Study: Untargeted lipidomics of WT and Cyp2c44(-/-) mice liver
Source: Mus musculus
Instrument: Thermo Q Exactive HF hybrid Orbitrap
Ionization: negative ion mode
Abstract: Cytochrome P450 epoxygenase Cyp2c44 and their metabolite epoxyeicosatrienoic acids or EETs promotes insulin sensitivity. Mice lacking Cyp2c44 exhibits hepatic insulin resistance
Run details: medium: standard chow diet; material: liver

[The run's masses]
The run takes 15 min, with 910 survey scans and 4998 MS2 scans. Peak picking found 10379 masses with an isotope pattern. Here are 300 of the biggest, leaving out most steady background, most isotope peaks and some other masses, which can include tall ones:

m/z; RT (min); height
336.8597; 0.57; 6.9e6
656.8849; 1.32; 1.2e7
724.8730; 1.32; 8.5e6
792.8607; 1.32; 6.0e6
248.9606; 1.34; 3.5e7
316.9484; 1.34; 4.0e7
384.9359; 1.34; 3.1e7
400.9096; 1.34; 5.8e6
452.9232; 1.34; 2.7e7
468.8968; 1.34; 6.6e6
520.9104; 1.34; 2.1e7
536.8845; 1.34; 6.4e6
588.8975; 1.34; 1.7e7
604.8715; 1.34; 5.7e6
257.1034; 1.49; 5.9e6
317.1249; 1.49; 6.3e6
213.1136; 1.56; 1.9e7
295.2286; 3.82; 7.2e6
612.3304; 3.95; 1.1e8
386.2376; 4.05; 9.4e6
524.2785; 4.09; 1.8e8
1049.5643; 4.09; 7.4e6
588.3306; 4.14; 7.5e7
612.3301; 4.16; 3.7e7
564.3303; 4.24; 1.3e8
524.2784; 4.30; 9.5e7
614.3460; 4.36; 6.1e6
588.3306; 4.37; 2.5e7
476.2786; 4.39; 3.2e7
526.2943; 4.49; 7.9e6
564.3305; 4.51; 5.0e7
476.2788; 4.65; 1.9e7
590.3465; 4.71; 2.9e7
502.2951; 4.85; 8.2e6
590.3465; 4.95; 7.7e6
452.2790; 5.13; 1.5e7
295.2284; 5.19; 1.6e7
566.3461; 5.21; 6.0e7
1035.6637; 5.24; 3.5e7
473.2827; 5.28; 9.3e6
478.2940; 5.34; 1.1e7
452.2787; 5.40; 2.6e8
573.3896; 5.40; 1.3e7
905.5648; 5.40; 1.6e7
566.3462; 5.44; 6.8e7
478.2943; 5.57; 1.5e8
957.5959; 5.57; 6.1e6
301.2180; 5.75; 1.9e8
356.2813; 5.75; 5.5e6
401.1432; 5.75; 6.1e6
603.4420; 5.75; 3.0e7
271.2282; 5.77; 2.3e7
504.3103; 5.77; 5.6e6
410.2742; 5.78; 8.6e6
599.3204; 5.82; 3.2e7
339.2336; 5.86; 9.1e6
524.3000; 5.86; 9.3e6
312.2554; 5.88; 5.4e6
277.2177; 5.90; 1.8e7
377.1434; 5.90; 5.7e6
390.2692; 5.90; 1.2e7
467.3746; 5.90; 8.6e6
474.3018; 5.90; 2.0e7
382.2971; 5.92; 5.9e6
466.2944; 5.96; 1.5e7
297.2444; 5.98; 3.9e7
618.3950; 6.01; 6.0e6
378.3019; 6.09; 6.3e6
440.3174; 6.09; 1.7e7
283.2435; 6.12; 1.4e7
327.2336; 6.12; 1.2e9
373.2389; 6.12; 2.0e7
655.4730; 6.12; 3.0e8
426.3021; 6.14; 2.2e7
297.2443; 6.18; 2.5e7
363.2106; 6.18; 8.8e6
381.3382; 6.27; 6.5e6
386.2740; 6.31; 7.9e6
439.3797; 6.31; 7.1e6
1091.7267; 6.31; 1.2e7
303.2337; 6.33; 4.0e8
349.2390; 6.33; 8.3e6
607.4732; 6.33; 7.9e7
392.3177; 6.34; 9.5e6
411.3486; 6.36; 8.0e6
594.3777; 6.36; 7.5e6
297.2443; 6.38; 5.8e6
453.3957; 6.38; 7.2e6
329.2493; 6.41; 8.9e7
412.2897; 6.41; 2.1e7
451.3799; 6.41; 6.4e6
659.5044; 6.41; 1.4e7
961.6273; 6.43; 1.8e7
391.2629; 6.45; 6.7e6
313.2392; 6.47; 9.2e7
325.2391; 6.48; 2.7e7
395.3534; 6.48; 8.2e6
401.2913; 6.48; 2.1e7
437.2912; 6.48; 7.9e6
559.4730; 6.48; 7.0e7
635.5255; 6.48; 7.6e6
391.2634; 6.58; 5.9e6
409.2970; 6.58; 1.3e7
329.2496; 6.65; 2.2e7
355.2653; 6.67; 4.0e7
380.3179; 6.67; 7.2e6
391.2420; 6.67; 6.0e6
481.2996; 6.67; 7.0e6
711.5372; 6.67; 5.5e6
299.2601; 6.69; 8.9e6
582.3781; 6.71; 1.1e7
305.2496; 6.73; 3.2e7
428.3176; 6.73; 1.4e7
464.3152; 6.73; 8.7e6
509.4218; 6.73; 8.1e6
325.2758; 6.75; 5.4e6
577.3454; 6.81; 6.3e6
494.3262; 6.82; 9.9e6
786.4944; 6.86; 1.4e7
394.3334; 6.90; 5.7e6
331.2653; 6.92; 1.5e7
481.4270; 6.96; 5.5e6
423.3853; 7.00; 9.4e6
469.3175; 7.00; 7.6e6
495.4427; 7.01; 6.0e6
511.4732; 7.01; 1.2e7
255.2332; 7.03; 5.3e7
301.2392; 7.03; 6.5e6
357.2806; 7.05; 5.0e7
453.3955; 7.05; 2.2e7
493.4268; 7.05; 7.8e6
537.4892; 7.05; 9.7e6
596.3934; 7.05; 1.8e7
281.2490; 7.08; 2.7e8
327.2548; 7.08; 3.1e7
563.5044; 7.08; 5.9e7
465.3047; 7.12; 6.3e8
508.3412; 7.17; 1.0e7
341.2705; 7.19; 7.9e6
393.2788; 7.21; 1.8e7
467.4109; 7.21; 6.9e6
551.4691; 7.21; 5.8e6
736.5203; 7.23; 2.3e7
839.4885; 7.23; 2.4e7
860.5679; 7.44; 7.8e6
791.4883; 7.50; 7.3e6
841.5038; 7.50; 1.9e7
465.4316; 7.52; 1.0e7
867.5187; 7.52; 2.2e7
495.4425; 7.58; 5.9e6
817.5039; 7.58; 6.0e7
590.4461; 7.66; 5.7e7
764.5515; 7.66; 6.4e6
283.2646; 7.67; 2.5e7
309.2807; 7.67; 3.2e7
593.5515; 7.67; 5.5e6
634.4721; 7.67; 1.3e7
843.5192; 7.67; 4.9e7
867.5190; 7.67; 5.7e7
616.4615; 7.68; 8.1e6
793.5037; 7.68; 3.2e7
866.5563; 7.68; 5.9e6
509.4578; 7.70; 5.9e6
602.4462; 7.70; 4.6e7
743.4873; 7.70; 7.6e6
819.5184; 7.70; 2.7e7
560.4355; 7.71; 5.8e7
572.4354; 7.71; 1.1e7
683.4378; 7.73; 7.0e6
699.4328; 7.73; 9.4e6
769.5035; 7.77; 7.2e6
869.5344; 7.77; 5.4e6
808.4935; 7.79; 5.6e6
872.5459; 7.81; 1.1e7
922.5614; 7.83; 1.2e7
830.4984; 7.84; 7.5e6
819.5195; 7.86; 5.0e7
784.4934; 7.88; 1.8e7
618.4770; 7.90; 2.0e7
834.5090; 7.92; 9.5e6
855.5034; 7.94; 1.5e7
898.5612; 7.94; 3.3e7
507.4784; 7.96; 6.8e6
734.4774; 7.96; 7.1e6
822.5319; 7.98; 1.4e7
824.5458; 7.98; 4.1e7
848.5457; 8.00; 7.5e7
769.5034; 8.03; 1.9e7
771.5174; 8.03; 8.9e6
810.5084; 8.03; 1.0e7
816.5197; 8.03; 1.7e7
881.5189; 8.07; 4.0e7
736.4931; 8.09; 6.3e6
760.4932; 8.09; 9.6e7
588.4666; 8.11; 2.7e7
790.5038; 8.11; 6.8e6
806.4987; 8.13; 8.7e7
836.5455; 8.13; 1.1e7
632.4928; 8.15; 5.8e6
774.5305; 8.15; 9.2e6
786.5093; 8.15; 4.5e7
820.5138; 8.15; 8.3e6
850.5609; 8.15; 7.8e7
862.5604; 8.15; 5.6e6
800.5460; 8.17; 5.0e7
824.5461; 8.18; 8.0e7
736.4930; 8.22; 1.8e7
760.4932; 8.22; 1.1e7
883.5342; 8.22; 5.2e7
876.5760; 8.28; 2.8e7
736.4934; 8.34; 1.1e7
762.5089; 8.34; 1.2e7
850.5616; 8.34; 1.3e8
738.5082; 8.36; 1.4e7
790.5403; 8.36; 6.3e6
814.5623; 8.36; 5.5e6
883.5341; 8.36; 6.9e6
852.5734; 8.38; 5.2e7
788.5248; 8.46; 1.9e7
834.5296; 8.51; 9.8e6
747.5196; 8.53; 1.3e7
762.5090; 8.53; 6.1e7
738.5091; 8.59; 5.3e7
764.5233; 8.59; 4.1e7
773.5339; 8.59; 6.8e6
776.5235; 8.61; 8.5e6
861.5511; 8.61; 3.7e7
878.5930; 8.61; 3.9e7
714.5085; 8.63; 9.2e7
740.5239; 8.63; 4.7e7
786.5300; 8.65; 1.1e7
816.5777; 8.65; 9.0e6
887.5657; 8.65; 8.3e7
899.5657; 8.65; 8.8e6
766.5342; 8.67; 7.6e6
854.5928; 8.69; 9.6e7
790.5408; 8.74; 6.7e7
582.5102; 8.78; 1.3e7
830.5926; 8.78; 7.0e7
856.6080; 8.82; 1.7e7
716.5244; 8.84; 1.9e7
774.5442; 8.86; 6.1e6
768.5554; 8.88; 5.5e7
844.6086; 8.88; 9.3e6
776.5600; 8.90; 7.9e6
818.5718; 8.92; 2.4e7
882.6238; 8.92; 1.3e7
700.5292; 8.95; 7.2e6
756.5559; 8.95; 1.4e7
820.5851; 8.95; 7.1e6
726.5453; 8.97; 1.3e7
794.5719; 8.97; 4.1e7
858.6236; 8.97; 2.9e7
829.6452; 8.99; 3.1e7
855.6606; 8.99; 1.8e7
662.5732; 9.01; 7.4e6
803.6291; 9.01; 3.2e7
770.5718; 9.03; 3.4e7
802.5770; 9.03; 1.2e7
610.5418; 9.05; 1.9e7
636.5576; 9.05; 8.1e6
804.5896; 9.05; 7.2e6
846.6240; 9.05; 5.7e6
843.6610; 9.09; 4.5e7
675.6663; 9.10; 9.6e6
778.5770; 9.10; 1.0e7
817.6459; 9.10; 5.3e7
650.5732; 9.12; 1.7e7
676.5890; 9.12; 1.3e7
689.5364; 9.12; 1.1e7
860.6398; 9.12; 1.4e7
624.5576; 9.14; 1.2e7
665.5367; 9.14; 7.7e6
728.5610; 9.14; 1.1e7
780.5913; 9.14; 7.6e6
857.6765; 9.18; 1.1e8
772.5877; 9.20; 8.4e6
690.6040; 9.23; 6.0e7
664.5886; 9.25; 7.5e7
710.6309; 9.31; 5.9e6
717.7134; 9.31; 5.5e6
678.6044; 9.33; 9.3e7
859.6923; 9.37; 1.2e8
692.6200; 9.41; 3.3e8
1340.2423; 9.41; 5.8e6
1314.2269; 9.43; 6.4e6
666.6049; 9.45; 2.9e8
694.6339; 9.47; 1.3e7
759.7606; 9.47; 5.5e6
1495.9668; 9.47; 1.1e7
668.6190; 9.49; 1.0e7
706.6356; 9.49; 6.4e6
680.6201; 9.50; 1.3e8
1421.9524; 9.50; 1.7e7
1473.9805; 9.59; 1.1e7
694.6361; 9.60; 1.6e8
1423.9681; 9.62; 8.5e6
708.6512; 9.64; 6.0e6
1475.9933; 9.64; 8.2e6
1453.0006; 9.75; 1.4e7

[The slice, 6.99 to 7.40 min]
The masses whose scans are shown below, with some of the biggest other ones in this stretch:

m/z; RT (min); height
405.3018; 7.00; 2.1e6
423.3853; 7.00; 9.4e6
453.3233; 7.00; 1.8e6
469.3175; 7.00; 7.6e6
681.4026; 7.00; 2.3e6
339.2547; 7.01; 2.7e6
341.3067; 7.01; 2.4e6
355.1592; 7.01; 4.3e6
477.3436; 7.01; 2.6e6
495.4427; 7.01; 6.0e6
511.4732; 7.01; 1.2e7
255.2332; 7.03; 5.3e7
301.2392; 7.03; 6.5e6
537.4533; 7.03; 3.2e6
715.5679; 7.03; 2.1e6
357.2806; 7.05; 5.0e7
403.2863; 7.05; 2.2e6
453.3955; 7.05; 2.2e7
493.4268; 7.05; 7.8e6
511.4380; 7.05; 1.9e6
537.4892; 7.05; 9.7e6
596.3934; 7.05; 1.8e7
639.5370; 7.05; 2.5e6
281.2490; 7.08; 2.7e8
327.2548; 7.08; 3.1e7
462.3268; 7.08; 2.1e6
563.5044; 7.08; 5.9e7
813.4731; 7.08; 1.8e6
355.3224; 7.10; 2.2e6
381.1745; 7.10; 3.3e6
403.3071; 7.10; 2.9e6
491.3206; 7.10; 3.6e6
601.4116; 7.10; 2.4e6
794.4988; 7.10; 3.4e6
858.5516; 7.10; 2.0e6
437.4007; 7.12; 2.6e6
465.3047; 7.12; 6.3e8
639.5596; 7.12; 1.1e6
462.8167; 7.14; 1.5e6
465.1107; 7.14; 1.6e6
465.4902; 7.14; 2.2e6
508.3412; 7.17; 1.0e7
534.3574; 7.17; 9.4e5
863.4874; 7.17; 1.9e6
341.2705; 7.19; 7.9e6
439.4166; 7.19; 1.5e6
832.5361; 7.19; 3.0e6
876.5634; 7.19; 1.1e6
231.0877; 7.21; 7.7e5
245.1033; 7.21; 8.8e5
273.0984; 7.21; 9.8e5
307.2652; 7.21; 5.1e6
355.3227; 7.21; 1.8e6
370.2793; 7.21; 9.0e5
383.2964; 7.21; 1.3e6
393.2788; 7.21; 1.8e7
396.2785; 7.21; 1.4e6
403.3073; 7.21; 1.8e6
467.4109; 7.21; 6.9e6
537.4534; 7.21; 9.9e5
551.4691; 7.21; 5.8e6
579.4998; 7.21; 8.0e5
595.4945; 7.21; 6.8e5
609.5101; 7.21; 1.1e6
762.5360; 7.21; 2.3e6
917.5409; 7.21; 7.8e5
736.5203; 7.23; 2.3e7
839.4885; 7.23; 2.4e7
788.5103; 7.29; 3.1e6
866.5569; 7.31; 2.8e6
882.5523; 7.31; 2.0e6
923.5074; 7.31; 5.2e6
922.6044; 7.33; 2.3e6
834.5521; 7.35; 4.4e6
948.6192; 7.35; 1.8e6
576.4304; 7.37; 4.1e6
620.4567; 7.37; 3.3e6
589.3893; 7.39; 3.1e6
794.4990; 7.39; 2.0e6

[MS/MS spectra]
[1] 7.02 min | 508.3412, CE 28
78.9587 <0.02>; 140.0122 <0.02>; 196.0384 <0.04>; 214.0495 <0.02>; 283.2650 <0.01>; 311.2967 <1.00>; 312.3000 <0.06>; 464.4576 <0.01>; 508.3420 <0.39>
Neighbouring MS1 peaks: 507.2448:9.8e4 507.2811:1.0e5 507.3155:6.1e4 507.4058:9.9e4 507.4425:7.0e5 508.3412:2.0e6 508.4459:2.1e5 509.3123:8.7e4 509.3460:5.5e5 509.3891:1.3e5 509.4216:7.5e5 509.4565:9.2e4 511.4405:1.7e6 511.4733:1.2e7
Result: Fragments are those of a lysophosphatidylethanolamine. Mass fits LPE 20:0, C25H52NO7P, as [M-H]-.
Annotated peaks: 508.3420 C25H51NO7P- (precursor) | 311.2967 C20H39O2-

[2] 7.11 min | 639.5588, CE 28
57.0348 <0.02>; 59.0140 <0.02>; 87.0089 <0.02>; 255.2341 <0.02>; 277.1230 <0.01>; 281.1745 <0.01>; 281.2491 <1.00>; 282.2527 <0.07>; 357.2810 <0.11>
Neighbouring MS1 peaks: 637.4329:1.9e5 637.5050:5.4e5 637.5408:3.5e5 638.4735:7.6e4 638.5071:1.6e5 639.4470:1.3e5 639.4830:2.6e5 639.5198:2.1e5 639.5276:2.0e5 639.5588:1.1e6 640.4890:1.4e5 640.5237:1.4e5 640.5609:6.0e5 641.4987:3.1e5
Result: Ion formula probably C39H75O6-.
Annotated peaks: 281.2491 C18H33O2-

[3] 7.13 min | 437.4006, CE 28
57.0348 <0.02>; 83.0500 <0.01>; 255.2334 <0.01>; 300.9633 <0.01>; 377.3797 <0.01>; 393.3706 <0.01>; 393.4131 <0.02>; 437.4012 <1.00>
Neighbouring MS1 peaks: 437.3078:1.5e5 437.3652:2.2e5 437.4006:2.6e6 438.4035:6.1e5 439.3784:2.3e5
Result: The ion is C28H53O3-. (p = 1.00).
Annotated peaks: 437.4012 C28H53O3- (precursor) | 377.3797 C26H49O- (loss of C2H4O2) | 255.2334 C16H31O2- | 83.0500 C5H7O- | 57.0348 C3H5O-

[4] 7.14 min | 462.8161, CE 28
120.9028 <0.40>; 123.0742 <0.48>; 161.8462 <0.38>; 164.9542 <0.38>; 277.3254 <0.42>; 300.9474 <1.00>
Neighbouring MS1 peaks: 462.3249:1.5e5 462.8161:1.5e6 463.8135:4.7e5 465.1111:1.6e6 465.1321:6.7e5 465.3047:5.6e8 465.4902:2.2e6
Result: Likely inorganic or metal-containing ion. (p = 0.65)

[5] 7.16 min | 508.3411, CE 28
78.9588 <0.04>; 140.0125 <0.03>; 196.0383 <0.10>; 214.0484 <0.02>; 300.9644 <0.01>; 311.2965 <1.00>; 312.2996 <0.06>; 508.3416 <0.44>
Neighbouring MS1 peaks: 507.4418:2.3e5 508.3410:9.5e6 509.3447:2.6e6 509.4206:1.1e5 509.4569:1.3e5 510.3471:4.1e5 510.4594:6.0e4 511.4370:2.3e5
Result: lysophosphatidylethanolamine; LPE 20:0; C25H52NO7P; [M-H]-.
Annotated peaks: 508.3416 C25H51NO7P- (precursor) | 311.2965 C20H39O2- | 196.0383 C5H11NO5P- | 78.9588 O3P-

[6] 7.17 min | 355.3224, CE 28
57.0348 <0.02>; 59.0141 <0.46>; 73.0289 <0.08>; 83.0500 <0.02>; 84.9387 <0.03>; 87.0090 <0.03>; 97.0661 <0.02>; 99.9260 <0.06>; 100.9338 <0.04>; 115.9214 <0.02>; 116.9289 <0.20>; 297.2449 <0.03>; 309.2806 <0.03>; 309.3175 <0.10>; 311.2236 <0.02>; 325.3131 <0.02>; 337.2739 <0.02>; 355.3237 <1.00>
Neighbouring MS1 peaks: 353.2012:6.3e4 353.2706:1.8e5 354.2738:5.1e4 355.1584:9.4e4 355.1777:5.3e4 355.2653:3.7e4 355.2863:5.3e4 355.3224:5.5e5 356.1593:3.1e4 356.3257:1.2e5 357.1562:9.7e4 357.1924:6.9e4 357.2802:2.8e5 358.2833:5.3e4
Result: The ion is C22H43O3-. (p = 0.99).
Annotated peaks: 355.3237 C22H43O3- (precursor) | 309.3175 C21H41O- (loss of CH2O2) | 309.2806 C20H37O2- (loss of C2H6O) | 297.2449 C18H33O3- (loss of C4H10) | 87.0090 C3H3O3- | 83.0500 C5H7O- | 73.0289 C3H5O2- | 59.0141 C2H3O2- | 57.0348 C3H5O-

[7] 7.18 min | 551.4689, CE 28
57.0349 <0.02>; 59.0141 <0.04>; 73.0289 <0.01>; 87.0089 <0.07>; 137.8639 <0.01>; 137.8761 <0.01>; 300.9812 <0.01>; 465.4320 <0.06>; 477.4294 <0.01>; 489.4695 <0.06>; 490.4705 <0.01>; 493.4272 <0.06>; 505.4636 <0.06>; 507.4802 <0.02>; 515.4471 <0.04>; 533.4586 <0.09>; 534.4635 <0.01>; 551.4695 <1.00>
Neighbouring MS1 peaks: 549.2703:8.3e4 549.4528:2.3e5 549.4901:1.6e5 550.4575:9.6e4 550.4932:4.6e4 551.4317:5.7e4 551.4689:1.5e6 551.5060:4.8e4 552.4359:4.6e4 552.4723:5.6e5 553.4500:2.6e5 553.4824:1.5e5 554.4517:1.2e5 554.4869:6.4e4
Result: The ion is C34H63O5-. (p = 0.99).
Annotated peaks: 551.4695 C34H63O5- (precursor) | 533.4586 C34H61O4- (loss of H2O) | 515.4471 C34H59O3- (loss of 2 H2O) | 507.4802 C33H63O3- (loss of CO2) | 505.4636 C33H61O3- (loss of CH2O2) | 493.4272 C31H57O4- (loss of C3H6O) | 489.4695 C33H61O2- (loss of CH2O3) | 465.4320 C30H57O3- (loss of C4H6O2) | 87.0089 C3H3O3- | 73.0289 C3H5O2- | 59.0141 C2H3O2- | 57.0349 C3H5O-

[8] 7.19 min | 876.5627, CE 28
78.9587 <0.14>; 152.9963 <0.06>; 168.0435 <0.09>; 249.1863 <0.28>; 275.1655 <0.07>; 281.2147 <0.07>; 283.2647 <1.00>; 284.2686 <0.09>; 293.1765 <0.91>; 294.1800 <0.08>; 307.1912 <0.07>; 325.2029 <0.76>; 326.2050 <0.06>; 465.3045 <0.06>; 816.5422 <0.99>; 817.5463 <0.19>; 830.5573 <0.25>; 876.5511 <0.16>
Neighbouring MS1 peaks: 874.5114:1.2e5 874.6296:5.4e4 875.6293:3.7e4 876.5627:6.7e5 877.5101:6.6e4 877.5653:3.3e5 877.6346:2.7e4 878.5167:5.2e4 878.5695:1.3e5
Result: Ion formula probably C45H83NO13P-. (p = 0.63).
Annotated peaks: 830.5573 C44H81NO11P- (loss of CH2O2) | 816.5422 C43H79NO11P- (loss of C2H4O2) | 325.2029 C18H29O5- | 307.1912 C18H27O4- | 293.1765 C17H25O4- | 283.2647 C18H35O2- | 275.1655 C17H23O3- | 249.1863 C16H25O2- | 168.0435 C4H11NO4P- | 152.9963 C3H6O5P- | 78.9587 O3P-

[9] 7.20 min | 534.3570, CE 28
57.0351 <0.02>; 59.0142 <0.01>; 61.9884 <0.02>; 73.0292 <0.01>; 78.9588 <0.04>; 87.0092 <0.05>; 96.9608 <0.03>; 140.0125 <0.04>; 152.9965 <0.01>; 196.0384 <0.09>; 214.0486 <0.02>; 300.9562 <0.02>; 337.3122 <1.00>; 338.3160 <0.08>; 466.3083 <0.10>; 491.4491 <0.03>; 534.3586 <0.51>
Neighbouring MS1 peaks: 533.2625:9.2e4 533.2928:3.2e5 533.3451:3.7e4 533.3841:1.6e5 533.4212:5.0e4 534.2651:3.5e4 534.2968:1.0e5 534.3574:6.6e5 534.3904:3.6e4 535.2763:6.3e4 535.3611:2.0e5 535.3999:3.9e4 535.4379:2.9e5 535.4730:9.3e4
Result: Fragments are those of a lysophosphatidylethanolamine. Mass fits LPE 22:1, C27H54NO7P, as [M-H]-.
Annotated peaks: 534.3586 C27H53NO7P- (precursor) | 466.3083 C26H45NO4P- | 337.3122 C22H41O2- | 196.0384 C5H11NO5P- | 87.0092 C3H3O3-

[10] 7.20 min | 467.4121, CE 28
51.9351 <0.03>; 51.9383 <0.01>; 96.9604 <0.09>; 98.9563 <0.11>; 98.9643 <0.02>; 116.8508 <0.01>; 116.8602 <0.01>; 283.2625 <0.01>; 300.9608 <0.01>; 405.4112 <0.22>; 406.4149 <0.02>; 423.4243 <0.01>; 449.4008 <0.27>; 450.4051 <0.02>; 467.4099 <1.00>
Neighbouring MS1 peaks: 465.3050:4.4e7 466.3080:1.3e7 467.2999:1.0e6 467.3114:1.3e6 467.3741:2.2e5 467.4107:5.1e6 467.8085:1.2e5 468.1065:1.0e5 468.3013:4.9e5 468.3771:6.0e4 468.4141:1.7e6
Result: Likely formula C29H56O4 ([M-H]-, ion C29H55O4-). (p = 0.85).
Annotated peaks: 467.4099 C29H55O4- (precursor) | 449.4008 C29H53O3- (loss of H2O) | 405.4112 C28H53O- (loss of CH2O3)
Chance of each structure for C29H56O4 [M-H]-: nonacosanedioic acid, O=C(O)CCCCCCCCCCCCCCCCCCCCCCCCCCCC(=O)O, p=0.18 | 4-(5,9-diethyltridecan-7-yl)dodecanedioic acid, CCCCC(CC)CC(CC(CC)CCCC)C(CCCCCCCC(=O)O)CCC(=O)O, p=0.06 | 2,2-bis(8-methylnonyl)nonanedioic acid, CC(C)CCCCCCCC(CCCCCCCC(C)C)(CCCCCCC(=O)O)C(=O)O, p=0.05 | other, p=0.71

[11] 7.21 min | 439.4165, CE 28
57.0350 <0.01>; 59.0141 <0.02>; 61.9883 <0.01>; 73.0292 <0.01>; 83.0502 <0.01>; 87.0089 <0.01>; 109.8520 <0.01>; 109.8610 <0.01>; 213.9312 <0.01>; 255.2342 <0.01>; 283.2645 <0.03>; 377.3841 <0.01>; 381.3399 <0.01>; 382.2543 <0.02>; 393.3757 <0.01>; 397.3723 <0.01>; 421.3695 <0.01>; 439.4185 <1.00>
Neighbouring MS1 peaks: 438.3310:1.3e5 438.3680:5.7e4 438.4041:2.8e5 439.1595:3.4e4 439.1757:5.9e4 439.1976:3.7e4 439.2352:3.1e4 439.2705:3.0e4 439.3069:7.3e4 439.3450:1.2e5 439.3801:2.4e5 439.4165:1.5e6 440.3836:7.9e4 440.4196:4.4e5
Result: Ion formula probably C28H55O3-. (p = 0.81).
Annotated peaks: 439.4185 C28H55O3- (precursor) | 393.3757 C26H49O2- (loss of C2H6O) | 283.2645 C18H35O2- | 255.2342 C16H31O2- | 87.0089 C3H3O3- | 83.0502 C5H7O- | 73.0292 C3H5O2- | 59.0141 C2H3O2- | 57.0350 C3H5O-

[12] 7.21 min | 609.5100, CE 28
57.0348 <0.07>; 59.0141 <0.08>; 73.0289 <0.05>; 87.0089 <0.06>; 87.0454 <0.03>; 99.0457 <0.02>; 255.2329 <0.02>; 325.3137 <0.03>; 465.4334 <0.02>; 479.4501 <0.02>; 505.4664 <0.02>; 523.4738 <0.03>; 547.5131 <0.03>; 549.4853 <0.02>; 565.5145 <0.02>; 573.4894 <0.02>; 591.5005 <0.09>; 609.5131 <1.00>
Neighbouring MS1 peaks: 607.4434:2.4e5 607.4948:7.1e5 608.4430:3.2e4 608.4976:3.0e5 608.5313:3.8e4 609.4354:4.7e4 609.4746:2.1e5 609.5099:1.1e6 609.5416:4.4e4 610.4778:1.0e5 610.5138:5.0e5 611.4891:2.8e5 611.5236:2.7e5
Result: The ion is C37H69O6-. (p = 0.95).
Annotated peaks: 609.5131 C37H69O6- (precursor) | 591.5005 C37H67O5- (loss of H2O) | 573.4894 C37H65O4- (loss of 2 H2O) | 523.4738 C33H63O4- (loss of C4H6O2) | 465.4334 C30H57O3- | 255.2329 C16H31O2- | 99.0457 C5H7O2- | 87.0454 C4H7O2- | 87.0089 C3H3O3- | 73.0289 C3H5O2- | 59.0141 C2H3O2- | 57.0348 C3H5O-

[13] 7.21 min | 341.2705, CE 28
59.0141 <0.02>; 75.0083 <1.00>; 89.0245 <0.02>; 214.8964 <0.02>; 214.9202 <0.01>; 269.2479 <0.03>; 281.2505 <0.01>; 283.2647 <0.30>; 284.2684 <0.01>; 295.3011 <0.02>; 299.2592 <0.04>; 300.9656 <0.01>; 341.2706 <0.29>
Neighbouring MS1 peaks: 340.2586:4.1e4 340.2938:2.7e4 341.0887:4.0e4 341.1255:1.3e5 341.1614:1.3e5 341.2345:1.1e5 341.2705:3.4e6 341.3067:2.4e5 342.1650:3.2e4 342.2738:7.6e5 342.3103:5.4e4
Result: Likely formula C20H38O4 ([M-H]-, ion C20H37O4-). (p = 0.99).
Annotated peaks: 341.2706 C20H37O4- (precursor) | 299.2592 C18H35O3- (loss of C2H2O) | 283.2647 C18H35O2- (loss of C2H2O2) | 75.0083 C2H3O3-
Chance of each structure for C20H38O4 [M-H]-: FAHFA 18:0/2:0, CCCCCCCCCCCCCCCCCC(=O)OCC(=O)O, p=0.09 | (2-hydroxyacetyl) octadecanoate, CCCCCCCCCCCCCCCCCC(=O)OC(=O)CO, p=0.04 | other, p=0.87

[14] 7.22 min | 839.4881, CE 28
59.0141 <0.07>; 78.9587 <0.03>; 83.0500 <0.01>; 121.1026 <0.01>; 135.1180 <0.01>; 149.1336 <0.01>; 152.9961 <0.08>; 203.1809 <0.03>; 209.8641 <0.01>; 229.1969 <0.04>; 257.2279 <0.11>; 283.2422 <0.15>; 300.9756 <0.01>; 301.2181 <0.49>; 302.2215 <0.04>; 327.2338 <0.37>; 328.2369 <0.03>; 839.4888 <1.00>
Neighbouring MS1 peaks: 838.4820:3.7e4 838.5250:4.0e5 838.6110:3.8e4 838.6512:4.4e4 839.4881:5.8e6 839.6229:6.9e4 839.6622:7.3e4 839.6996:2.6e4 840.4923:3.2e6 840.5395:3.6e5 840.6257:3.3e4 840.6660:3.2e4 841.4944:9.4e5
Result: Lipid: PG 20:5_22:6 (C48H73O10P, [M-H]-).
Annotated peaks: 839.4888 C48H72O10P- (precursor) | 327.2338 C22H31O2- | 301.2181 C20H29O2- | 257.2279 C19H29- | 229.1969 C17H25- | 203.1809 C15H23- | 152.9961 C3H6O5P- | 78.9587 O3P- | 59.0141 C2H3O2-

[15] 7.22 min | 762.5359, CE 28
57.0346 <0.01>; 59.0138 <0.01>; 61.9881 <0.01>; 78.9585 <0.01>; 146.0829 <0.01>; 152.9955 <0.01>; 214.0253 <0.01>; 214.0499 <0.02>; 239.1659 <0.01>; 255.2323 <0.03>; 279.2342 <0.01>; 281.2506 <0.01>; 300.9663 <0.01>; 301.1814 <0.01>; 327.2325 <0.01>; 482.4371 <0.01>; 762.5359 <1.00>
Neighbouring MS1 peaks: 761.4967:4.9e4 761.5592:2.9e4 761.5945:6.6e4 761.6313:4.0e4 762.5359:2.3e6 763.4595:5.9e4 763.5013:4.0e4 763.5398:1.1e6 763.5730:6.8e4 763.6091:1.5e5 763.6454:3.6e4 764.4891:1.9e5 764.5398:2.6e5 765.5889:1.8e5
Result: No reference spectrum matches. Formula: undetermined. Fragments with one fitting formula: 146.0829 C6H12NO3-, 59.0138 C2H3O2-, 57.0346 C3H5O-.

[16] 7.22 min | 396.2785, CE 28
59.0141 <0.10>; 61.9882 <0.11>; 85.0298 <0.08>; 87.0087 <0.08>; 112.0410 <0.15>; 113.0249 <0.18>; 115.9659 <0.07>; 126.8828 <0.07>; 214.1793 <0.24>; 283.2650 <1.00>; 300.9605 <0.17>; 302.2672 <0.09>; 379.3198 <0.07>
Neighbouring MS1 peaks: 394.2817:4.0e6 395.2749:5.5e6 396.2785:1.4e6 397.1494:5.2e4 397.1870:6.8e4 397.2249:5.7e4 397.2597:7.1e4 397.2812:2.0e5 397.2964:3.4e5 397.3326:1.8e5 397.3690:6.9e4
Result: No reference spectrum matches. Formula: undetermined. Fragments with one fitting formula: 113.0249 C5H5O3-, 112.0410 C5H6NO2-, 87.0087 C3H3O3-, 85.0298 C4H5O2-, 59.0141 C2H3O2-. Possible markers: 113.0249 (hexuronic acid or hexose fragment).

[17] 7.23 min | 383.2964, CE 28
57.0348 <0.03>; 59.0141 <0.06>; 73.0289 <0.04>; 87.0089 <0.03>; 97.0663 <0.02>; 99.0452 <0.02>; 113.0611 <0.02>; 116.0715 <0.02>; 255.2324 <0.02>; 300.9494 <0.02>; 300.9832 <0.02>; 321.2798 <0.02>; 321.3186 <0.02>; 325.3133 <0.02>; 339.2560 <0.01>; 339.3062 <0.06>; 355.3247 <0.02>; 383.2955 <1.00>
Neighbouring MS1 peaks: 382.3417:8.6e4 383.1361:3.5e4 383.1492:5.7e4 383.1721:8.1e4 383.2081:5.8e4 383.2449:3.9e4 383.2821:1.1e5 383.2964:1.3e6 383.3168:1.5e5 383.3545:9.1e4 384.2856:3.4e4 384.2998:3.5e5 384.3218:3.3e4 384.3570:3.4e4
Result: Ion formula probably C26H39O2-. (p = 0.71).
Annotated peaks: 383.2955 C26H39O2- (precursor) | 339.3062 C25H39- (loss of CO2) | 255.2324 C16H31O2- | 113.0611 C6H9O2- | 99.0452 C5H7O2- | 97.0663 C6H9O- | 73.0289 C3H5O2- | 59.0141 C2H3O2- | 57.0348 C3H5O-

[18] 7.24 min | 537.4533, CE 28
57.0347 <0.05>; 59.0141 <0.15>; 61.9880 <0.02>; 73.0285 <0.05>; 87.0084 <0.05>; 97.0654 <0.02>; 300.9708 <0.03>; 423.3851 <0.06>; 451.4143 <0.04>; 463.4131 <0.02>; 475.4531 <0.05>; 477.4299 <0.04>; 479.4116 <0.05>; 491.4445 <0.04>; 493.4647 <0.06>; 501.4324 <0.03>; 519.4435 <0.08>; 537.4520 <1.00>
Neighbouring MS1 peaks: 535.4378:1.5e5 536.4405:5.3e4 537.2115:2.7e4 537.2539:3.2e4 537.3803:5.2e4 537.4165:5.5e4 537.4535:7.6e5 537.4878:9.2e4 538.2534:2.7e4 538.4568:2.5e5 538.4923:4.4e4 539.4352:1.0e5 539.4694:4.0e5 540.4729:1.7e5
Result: The ion is C33H61O5-. (p = 0.93).
Annotated peaks: 537.4520 C33H61O5- (precursor) | 519.4435 C33H59O4- (loss of H2O) | 501.4324 C33H57O3- (loss of 2 H2O) | 493.4647 C32H61O3- (loss of CO2) | 479.4116 C30H55O4- (loss of C3H6O) | 475.4531 C32H59O2- (loss of CH2O3) | 423.3851 C27H51O3- | 97.0654 C6H9O- | 87.0084 C3H3O3- | 59.0141 C2H3O2- | 57.0347 C3H5O-

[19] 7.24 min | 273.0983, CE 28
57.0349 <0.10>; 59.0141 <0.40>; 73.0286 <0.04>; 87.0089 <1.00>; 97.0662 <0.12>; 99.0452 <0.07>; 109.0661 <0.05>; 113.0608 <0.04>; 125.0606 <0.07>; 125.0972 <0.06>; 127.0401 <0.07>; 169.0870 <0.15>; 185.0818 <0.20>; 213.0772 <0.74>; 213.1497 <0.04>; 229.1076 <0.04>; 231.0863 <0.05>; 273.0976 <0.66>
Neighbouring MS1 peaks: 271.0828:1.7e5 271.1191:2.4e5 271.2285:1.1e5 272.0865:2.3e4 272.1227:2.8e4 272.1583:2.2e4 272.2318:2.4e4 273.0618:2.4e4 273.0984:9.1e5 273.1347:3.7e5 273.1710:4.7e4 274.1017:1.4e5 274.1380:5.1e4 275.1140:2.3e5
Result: The ion is C12H17O7-. (p = 0.99).
Annotated peaks: 273.0976 C12H17O7- (precursor) | 229.1076 C11H17O5- (loss of CO2) | 213.0772 C10H13O5- (loss of C2H4O2) | 185.0818 C9H13O4- (loss of C3H4O3) | 169.0870 C9H13O3- | 127.0401 C6H7O3- | 125.0972 C8H13O- | 125.0606 C7H9O2- | 109.0661 C7H9O- | 99.0452 C5H7O2- | 97.0662 C6H9O- | 87.0089 C3H3O3- | 59.0141 C2H3O2- | 57.0349 C3H5O-

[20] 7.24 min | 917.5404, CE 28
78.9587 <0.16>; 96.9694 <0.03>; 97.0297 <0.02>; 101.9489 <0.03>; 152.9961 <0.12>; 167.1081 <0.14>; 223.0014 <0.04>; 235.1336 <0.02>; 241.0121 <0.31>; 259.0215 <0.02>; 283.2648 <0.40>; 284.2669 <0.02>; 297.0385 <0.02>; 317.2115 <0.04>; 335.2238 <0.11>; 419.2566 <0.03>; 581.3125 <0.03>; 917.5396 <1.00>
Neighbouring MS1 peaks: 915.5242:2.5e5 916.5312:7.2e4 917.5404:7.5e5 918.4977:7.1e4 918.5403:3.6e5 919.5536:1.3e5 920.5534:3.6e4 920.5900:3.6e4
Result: Likely formula C47H83O15P ([M-H]-, ion C47H82O15P-). (p = 0.96). Likely class: Glycerophospholipids.
Annotated peaks: 917.5396 C47H82O15P- (precursor) | 581.3125 C27H50O11P- | 419.2566 C21H40O6P- | 335.2238 C20H31O4- | 317.2115 C20H29O3- | 297.0385 C9H14O9P- | 283.2648 C18H35O2- | 241.0121 C6H10O8P- | 235.1336 C14H19O3- | 223.0014 C6H8O7P- | 167.1081 C10H15O2- | 152.9961 C3H6O5P- | 97.0297 C5H5O2- | 96.9694 H2O4P- | 78.9587 O3P-

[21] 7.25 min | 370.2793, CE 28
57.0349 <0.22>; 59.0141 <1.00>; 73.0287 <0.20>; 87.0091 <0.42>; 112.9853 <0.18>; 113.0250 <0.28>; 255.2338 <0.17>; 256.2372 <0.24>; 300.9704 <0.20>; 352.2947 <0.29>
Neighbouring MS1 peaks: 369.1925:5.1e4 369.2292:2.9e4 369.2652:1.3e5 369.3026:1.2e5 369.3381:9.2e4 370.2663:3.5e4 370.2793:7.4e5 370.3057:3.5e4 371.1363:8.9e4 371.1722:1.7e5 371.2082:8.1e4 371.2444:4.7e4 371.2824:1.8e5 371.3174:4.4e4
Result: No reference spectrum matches. Formula: undetermined. Fragments with one fitting formula: 113.0250 C5H5O3-, 87.0091 C3H3O3-, 59.0141 C2H3O2-, 57.0349 C3H5O-. Possible markers: 113.0250 (hexuronic acid or hexose fragment).

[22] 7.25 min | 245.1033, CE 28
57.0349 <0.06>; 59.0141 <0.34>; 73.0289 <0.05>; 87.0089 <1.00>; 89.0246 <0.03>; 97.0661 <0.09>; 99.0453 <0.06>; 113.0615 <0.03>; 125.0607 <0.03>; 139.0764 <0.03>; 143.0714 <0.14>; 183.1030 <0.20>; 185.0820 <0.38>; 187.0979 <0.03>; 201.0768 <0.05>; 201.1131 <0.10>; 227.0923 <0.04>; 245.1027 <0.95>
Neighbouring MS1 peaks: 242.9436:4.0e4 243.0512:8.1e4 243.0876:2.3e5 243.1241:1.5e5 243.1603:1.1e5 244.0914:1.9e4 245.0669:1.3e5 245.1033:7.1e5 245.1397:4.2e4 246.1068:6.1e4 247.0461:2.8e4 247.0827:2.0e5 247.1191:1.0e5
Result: The ion is C11H17O6-. (p = 1.00).
Annotated peaks: 245.1027 C11H17O6- (precursor) | 201.1131 C10H17O4- (loss of CO2) | 201.0768 C9H13O5- (loss of C2H4O) | 185.0820 C9H13O4- (loss of C2H4O2) | 183.1030 C10H15O3- (loss of CH2O3) | 143.0714 C7H11O3- | 99.0453 C5H7O2- | 97.0661 C6H9O- | 87.0089 C3H3O3- | 73.0289 C3H5O2- | 59.0141 C2H3O2- | 57.0349 C3H5O-

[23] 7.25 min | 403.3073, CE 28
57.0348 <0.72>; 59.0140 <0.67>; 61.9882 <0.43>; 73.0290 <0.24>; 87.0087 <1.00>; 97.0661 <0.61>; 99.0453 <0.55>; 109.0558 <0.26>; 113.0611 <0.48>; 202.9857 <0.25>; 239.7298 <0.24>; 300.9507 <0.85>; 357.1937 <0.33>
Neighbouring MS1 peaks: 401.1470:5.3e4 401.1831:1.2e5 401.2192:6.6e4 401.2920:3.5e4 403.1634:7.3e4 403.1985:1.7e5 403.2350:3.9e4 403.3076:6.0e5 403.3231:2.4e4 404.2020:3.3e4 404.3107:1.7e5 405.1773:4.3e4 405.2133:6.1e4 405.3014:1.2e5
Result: Ion formula probably C22H43O6-. (p = 0.68).
Annotated peaks: 113.0611 C6H9O2- | 99.0453 C5H7O2- | 97.0661 C6H9O- | 87.0087 C3H3O3- | 73.0290 C3H5O2- | 59.0140 C2H3O2- | 57.0348 C3H5O-

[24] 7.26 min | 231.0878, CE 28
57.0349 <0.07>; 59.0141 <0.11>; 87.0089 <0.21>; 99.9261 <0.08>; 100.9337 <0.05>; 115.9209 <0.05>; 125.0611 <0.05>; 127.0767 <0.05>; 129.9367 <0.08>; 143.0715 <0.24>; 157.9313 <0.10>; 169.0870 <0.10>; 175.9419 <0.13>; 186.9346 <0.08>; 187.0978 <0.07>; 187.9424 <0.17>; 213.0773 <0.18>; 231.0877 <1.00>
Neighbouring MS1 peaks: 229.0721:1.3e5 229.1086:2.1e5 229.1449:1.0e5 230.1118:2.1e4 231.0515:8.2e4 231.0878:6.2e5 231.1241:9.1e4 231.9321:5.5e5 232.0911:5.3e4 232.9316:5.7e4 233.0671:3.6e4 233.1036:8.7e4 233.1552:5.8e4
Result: The ion is C10H15O6-. (p = 0.99).
Annotated peaks: 231.0877 C10H15O6- (precursor) | 213.0773 C10H13O5- (loss of H2O) | 187.0978 C9H15O4- (loss of CO2) | 169.0870 C9H13O3- (loss of CH2O3) | 143.0715 C7H11O3- (loss of C3H4O3) | 127.0767 C7H11O2- | 125.0611 C7H9O2- | 87.0089 C3H3O3- | 59.0141 C2H3O2- | 57.0349 C3H5O-

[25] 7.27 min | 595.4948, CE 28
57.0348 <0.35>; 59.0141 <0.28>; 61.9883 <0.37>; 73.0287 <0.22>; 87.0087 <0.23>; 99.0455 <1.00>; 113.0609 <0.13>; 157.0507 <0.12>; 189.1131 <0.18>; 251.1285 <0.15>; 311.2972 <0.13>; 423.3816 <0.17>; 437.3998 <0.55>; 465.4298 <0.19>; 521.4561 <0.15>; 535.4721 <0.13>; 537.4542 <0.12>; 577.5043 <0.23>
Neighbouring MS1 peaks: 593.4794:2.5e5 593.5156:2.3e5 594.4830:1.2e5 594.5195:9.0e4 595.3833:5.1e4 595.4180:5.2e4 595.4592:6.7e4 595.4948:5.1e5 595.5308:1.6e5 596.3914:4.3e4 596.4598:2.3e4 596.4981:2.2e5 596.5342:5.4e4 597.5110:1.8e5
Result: Ion formula probably C36H67O6-. (p = 0.63).
Annotated peaks: 537.4542 C33H61O5- (loss of C3H6O) | 535.4721 C34H63O4- (loss of C2H4O2) | 437.3998 C28H53O3- | 311.2972 C20H39O2- | 251.1285 C14H19O4- | 189.1131 C9H17O4- | 157.0507 C7H9O4- | 113.0609 C6H9O2- | 99.0455 C5H7O2- | 87.0087 C3H3O3- | 73.0287 C3H5O2- | 59.0141 C2H3O2- | 57.0348 C3H5O-

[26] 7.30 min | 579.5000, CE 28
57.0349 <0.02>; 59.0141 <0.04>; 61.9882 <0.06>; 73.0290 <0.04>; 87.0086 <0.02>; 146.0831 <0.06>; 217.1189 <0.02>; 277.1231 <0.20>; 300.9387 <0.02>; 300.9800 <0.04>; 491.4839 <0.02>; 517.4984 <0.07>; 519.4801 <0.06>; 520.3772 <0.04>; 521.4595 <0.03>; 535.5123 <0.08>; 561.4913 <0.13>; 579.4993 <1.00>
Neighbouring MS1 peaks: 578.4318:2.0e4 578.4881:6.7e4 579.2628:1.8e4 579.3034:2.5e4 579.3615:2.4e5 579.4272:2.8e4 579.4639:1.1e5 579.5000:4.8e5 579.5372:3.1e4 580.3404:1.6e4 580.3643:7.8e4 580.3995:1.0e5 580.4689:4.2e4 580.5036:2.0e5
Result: The ion is C36H67O5-. (p = 0.96).
Annotated peaks: 579.4993 C36H67O5- (precursor) | 561.4913 C36H65O4- (loss of H2O) | 535.5123 C35H67O3- (loss of CO2) | 521.4595 C33H61O4- (loss of C3H6O) | 519.4801 C34H63O3- (loss of C2H4O2) | 517.4984 C35H65O2- (loss of CH2O3) | 491.4839 C33H63O2- (loss of C3H4O3) | 87.0086 C3H3O3- | 73.0290 C3H5O2- | 59.0141 C2H3O2- | 57.0349 C3H5O-

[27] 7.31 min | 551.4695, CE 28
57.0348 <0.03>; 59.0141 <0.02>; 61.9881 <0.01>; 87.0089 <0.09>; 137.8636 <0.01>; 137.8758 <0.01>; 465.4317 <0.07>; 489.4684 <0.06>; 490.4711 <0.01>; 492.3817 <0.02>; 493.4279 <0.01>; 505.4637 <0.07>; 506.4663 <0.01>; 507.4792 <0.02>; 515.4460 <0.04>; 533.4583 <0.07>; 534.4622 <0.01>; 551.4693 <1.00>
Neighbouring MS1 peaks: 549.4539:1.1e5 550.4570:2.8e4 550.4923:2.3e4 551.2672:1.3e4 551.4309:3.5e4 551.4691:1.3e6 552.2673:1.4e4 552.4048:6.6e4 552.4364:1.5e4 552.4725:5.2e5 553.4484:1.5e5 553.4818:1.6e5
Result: The ion is C34H63O5-. (p = 0.99).
Annotated peaks: 551.4693 C34H63O5- (precursor) | 533.4583 C34H61O4- (loss of H2O) | 515.4460 C34H59O3- (loss of 2 H2O) | 507.4792 C33H63O3- (loss of CO2) | 505.4637 C33H61O3- (loss of CH2O2) | 493.4279 C31H57O4- (loss of C3H6O) | 489.4684 C33H61O2- (loss of CH2O3) | 465.4317 C30H57O3- (loss of C4H6O2) | 87.0089 C3H3O3- | 59.0141 C2H3O2- | 57.0348 C3H5O-

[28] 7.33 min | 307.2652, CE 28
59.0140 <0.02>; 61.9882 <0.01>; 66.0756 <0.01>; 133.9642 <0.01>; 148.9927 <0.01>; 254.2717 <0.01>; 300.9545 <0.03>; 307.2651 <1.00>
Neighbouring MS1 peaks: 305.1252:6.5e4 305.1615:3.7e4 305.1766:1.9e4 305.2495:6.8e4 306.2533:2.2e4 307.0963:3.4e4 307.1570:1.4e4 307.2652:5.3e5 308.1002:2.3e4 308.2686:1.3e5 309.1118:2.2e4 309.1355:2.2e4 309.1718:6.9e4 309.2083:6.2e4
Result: Ion formula probably C20H35O2-. Another ion of the same compound would help confirm this.

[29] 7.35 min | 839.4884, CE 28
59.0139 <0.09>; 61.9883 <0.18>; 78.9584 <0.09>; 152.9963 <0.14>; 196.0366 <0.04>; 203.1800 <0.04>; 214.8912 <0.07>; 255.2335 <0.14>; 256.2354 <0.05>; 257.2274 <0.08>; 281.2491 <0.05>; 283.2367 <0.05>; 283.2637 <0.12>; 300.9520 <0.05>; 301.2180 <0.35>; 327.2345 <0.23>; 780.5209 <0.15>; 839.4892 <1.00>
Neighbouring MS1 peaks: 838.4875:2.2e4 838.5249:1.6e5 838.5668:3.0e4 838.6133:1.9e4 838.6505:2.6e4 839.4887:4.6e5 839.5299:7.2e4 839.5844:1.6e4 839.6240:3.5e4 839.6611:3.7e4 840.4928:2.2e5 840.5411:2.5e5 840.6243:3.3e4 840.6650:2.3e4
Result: phosphatidylglycerol (or its isomer BMP); PG 20:5_22:6; C48H73O10P; [M-H]-. Double-bond positions are not determined.
Annotated peaks: 839.4892 C48H72O10P- (precursor) | 327.2345 C22H31O2- | 301.2180 C20H29O2- | 283.2637 C18H35O2- | 281.2491 C18H33O2- | 257.2274 C19H29- | 255.2335 C16H31O2- | 203.1800 C15H23- | 152.9963 C3H6O5P- | 78.9584 O3P- | 59.0139 C2H3O2-

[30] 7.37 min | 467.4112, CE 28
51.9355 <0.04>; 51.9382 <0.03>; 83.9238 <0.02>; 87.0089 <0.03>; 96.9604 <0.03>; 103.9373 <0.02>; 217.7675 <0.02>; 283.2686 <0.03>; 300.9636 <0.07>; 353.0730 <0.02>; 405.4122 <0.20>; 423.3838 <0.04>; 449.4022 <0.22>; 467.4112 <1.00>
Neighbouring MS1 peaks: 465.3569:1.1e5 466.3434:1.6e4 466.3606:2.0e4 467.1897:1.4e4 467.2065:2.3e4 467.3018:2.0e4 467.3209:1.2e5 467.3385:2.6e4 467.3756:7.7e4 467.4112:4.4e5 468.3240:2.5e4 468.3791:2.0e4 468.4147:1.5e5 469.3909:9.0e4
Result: Likely formula C29H56O4 ([M-H]-, ion C29H55O4-). (p = 0.93). Likely class: Fatty Acyls.
Annotated peaks: 467.4112 C29H55O4- (precursor) | 449.4022 C29H53O3- (loss of H2O) | 423.3838 C27H51O3- (loss of C2H4O) | 405.4122 C28H53O- (loss of CH2O3) | 87.0089 C3H3O3-

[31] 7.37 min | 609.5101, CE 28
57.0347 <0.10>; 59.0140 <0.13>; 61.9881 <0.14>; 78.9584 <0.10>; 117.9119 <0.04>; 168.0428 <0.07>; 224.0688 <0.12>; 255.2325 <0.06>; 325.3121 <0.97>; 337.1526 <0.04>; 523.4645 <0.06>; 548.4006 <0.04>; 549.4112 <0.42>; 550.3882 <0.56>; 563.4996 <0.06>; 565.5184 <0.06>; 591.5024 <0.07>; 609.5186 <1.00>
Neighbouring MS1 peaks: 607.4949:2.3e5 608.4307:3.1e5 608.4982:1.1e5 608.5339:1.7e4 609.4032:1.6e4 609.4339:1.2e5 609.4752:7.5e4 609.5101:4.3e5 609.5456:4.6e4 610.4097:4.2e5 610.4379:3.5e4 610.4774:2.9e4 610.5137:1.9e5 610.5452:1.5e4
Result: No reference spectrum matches. Formula: undetermined. Fragments with one fitting formula: 59.0140 C2H3O2-, 57.0347 C3H5O-.

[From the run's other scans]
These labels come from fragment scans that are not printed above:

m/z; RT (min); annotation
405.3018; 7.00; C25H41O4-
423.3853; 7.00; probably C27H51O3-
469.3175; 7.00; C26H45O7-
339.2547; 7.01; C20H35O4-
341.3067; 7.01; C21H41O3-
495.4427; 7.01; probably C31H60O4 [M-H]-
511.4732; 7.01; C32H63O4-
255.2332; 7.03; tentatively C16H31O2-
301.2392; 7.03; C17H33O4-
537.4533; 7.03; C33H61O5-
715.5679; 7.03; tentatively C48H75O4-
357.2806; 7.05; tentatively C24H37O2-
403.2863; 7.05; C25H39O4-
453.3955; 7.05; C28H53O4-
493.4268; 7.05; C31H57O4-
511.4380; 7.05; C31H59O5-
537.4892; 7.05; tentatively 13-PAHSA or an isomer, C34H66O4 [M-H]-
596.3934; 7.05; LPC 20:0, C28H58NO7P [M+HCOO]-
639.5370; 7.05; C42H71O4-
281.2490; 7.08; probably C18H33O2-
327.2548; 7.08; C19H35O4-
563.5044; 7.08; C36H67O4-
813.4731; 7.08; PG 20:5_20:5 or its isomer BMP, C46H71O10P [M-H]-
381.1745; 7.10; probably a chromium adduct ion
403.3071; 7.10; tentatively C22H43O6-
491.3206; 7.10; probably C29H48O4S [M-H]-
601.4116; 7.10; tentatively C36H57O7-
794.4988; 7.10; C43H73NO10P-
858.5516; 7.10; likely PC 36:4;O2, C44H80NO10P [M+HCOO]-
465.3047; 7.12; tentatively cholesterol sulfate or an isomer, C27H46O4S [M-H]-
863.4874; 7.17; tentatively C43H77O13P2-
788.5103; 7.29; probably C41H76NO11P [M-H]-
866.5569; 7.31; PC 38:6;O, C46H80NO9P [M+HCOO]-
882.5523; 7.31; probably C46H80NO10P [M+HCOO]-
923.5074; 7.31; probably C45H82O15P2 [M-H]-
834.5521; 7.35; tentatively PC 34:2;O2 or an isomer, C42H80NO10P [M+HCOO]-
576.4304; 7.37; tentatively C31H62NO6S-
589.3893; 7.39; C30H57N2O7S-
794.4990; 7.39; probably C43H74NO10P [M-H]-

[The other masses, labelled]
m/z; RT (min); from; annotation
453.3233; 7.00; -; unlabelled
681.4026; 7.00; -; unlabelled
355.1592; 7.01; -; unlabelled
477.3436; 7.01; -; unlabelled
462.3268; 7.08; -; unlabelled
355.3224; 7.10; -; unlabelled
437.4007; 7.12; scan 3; C28H53O3-
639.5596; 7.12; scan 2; tentatively C39H75O6-
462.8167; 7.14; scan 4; probably an inorganic or metal-containing ion
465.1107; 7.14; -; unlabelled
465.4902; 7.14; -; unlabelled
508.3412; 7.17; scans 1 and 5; LPE 20:0, C25H52NO7P [M-H]-
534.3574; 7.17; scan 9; LPE 22:1, C27H54NO7P [M-H]-
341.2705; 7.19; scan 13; probably C20H38O4 [M-H]-
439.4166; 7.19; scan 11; tentatively C28H55O3-
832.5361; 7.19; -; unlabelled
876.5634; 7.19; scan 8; tentatively C45H83NO13P-
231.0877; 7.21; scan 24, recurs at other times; C10H15O6- (perhaps background, or a peak's tail)
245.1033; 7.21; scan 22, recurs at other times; C11H17O6- (perhaps background, or a peak's tail)
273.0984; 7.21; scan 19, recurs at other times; C12H17O7- (perhaps background, or a peak's tail)
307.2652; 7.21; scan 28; tentatively C20H35O2-
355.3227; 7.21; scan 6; C22H43O3-
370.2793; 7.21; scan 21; unlabelled
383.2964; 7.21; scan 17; tentatively C26H39O2-
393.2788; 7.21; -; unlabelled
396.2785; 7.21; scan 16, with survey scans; probably an isotope peak of 393.2788
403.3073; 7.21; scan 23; tentatively C22H43O6-
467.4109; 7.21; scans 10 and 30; probably C29H56O4 [M-H]-
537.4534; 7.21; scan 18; C33H61O5-
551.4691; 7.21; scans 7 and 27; C34H63O5-
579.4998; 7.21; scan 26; C36H67O5-
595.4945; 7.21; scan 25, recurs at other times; tentatively C36H67O6- (perhaps background, or a peak's tail)
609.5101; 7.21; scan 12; C37H69O6-
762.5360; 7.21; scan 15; unlabelled
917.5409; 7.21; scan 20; probably C47H83O15P [M-H]-
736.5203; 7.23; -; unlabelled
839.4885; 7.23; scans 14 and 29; PG 20:5_22:6 or its isomer BMP, C48H73O10P [M-H]-
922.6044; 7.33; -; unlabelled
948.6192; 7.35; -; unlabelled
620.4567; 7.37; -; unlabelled